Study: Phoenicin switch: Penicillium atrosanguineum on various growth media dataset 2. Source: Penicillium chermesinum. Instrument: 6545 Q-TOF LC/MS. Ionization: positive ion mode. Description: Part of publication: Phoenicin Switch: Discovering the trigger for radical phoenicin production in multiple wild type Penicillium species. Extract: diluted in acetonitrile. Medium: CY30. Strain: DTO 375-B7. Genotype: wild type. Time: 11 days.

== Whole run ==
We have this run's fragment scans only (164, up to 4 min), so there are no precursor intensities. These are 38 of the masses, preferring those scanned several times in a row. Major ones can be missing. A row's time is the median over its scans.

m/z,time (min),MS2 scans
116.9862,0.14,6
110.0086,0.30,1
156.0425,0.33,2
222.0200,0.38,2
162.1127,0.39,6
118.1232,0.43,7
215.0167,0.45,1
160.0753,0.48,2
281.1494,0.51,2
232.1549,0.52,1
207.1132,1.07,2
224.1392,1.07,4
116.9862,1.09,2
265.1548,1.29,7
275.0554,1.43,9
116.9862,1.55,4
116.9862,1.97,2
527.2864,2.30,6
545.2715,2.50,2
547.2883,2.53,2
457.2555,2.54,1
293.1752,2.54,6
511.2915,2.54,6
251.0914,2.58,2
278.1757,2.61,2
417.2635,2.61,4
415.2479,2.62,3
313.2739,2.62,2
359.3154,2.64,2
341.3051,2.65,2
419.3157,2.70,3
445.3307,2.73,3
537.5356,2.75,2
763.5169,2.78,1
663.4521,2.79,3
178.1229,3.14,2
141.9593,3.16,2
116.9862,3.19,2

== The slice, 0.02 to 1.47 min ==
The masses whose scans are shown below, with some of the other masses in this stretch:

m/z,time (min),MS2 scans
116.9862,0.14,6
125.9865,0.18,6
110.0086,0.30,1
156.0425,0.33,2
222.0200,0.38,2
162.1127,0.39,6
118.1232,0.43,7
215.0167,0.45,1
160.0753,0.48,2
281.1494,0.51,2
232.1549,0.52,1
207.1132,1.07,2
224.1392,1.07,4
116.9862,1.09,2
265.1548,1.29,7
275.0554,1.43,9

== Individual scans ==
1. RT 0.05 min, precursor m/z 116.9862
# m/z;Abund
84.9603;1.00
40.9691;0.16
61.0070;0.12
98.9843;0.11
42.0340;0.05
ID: Reads as inorganic or metal-containing ion. Estimated probability 0.80.

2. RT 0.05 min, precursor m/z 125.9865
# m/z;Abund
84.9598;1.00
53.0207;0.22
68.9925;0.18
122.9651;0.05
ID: Reads as inorganic or metal-containing ion. A better scan would help confirm this. Estimated probability 0.75.

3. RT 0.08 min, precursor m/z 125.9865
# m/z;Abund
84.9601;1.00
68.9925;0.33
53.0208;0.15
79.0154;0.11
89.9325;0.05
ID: Reads as inorganic or metal-containing ion. A better scan would help confirm this. Estimated probability 0.70.

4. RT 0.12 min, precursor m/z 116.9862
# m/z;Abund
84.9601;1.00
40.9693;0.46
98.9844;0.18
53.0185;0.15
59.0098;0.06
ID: Reads as inorganic or metal-containing ion. Estimated probability 0.80.

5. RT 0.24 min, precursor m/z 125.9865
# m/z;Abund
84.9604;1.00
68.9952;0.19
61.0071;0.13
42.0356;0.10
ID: Reads as inorganic or metal-containing ion. A better scan would help confirm this. Estimated probability 0.72.

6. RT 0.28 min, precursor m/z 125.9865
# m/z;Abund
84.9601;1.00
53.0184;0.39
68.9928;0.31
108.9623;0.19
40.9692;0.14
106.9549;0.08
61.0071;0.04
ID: Reads as inorganic or metal-containing ion. A better scan would help confirm this. Estimated probability 0.73.

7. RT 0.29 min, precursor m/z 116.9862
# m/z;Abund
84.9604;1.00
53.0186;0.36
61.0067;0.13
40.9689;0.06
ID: Reads as inorganic or metal-containing ion. A better scan would help confirm this. Estimated probability 0.77.

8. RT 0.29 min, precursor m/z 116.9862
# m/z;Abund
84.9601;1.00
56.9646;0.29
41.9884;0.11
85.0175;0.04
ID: Reads as inorganic or metal-containing ion. A better scan would help confirm this. Estimated probability 0.78.

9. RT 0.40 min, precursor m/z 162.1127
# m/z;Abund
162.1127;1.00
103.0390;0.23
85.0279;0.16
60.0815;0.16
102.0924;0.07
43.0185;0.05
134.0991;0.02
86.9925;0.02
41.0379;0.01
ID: The ion is C7H16NO3+. Estimated probability 1.00. Likely class: Organonitrogen compounds.
Peak assignments:
- m/z 41.0379 C3H5+
- m/z 43.0185 C2H3O+
- m/z 60.0815 C3H10N+
- m/z 85.0279 C4H5O2+
- m/z 102.0924 C5H12NO+
- m/z 103.0390 C4H7O3+
- m/z 162.1127 C7H16NO3+ (precursor)

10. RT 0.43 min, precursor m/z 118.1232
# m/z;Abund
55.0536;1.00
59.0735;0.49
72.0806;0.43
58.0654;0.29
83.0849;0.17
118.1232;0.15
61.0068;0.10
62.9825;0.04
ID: Likely formula C6H15NO ([M+H]+, ion C6H16NO+). Estimated probability 0.96.
Peak assignments:
- m/z 55.0536 C4H7+
- m/z 58.0654 C3H8N+
- m/z 72.0806 C4H10N+
- m/z 83.0849 C6H11+
- m/z 118.1232 C6H16NO+ (precursor)
Candidates for C6H15NO [M+H]+, with the chance of each:
- 0.10 6-Amino-1-hexanol, NCCCCCCO
- 0.90 none of these

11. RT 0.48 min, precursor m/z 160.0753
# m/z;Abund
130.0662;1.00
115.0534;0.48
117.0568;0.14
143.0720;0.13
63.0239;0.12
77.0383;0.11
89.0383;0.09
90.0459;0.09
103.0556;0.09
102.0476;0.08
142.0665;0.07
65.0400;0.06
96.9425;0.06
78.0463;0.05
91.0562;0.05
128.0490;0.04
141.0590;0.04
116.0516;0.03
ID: Likely formula C10H9NO ([M+H]+, ion C10H10NO+). Estimated probability 0.97.
Peak assignments:
- m/z 63.0239 C5H3+
- m/z 65.0400 C5H5+
- m/z 77.0383 C6H5+
- m/z 89.0383 C7H5+
- m/z 103.0556 C8H7+
- m/z 115.0534 C9H7+
- m/z 130.0662 C9H8N+
- m/z 142.0665 C10H8N+

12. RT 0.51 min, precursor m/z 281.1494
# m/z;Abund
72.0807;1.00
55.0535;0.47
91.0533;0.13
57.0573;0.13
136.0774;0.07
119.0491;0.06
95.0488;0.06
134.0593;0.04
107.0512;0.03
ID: C14H20N2O4, seen as [M+H]+. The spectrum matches Val-Tyr, O=C(NC(Cc1ccc(O)cc1)C(=O)O)C(N)C(C)C (MSI level 2).
Peak assignments:
- m/z 55.0535 C4H7+
- m/z 72.0807 C4H10N+ valine immonium
- m/z 91.0533 C7H7+ benzyl/tropylium
- m/z 95.0488 C6H7O+ (piece *c1ccc(O)cc1)
- m/z 119.0491 C8H7O+

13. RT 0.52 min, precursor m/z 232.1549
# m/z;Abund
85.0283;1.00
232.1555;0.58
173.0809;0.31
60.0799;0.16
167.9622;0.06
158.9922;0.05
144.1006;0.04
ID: Level 3: CAR 4:0 | C11H21NO4 | [M+H]+. The spectrum gives chain length, not branching or attachment site.
Peak assignments:
- m/z 60.0799 C3H10N+
- m/z 85.0283 C4H5O2+
- m/z 144.1006 C7H14NO2+
- m/z 173.0809 C8H13O4+
- m/z 232.1555 C11H22NO4+ (precursor)

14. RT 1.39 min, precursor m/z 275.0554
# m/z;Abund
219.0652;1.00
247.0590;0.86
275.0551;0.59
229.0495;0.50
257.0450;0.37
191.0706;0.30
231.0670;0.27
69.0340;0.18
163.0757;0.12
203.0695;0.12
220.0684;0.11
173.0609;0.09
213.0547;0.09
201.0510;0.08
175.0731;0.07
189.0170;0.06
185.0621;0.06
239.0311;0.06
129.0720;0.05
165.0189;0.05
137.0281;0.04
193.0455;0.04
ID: Likely formula C14H10O6 ([M+H]+, ion C14H11O6+). Estimated probability 0.71.
Peak assignments:
- m/z 69.0340 C4H5O+
- m/z 165.0189 C8H5O4+
- m/z 173.0609 C11H9O2+
- m/z 175.0731 C11H11O2+
- m/z 191.0706 C11H11O3+
- m/z 203.0695 C12H11O3+
- m/z 213.0547 C13H9O3+
- m/z 219.0652 C12H11O4+
- m/z 229.0495 C13H9O4+
- m/z 231.0670 C13H11O4+
- m/z 247.0590 C13H11O5+
- m/z 257.0450 C14H9O5+
- m/z 275.0551 C14H11O6+ (precursor)
Candidates for C14H10O6 [M+H]+, with the chance of each:
- 0.06 3,4,8,9-tetrahydroxy-1-methylbenzo[c]chromen-6-one, Cc1cc(O)c(O)c2oc(=O)c3cc(O)c(O)cc3c12
- 0.04 3,4,9,10-tetrahydroxy-8-methylbenzo[c]chromen-6-one, Cc1cc2c(=O)oc3c(O)c(O)ccc3c2c(O)c1O
- 0.04 1,2,3-trihydroxy-6-methoxyxanthen-9-one, COc1ccc2c(=O)c3c(O)c(O)c(O)cc3oc2c1
- 0.86 none of these

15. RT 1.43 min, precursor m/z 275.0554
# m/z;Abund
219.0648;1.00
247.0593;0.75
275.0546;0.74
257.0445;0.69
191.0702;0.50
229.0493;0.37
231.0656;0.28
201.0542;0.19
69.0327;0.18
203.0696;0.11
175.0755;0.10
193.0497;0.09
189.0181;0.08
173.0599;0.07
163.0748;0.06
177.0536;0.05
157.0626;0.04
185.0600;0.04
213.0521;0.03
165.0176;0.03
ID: Likely formula C14H10O6 ([M+H]+, ion C14H11O6+). Estimated probability 0.71.
Peak assignments:
- m/z 69.0327 C4H5O+
- m/z 157.0626 C11H9O+
- m/z 173.0599 C11H9O2+
- m/z 175.0755 C11H11O2+
- m/z 177.0536 C10H9O3+
- m/z 191.0702 C11H11O3+
- m/z 193.0497 C10H9O4+
- m/z 201.0542 C12H9O3+
- m/z 203.0696 C12H11O3+
- m/z 219.0648 C12H11O4+
- m/z 229.0493 C13H9O4+
- m/z 231.0656 C13H11O4+
- m/z 247.0593 C13H11O5+
- m/z 257.0445 C14H9O5+
- m/z 275.0546 C14H11O6+ (precursor)
Candidates for C14H10O6 [M+H]+, with the chance of each:
- 0.06 3,4,8,9-tetrahydroxy-1-methylbenzo[c]chromen-6-one, Cc1cc(O)c(O)c2oc(=O)c3cc(O)c(O)cc3c12
- 0.04 3,4,9,10-tetrahydroxy-8-methylbenzo[c]chromen-6-one, Cc1cc2c(=O)oc3c(O)c(O)ccc3c2c(O)c1O
- 0.04 1,2,3-trihydroxy-6-methoxyxanthen-9-one, COc1ccc2c(=O)c3c(O)c(O)c(O)cc3oc2c1
- 0.86 none of these

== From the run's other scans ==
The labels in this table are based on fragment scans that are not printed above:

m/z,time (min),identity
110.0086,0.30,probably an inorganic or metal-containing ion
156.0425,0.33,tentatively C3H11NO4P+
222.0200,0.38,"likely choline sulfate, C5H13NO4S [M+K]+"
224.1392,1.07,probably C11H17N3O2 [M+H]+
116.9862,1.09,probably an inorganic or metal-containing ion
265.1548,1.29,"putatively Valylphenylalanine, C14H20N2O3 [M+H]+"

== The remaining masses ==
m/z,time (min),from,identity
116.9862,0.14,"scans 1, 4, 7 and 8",probably an inorganic or metal-containing ion
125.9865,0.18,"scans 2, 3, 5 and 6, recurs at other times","probably an inorganic or metal-containing ion (perhaps background, or a peak's tail)"
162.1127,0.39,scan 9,C7H16NO3+
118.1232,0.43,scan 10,probably C6H15NO [M+H]+
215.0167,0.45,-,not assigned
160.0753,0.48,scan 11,probably C10H9NO [M+H]+
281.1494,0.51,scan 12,"putatively Val-Tyr, C14H20N2O4 [M+H]+"
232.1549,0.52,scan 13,"CAR 4:0, C11H21NO4 [M+H]+"
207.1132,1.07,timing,probably [M+H-NH3]+ of the molecule that gives 224.1392 (C11H17N3O2)
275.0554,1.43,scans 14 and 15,probably C14H10O6 [M+H]+

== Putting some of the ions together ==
- At 1.07 min, 2 masses probably come from one molecule, C11H17N3O2: 224.1392 [M+H]+ and 207.1132 [M+H-NH3]+.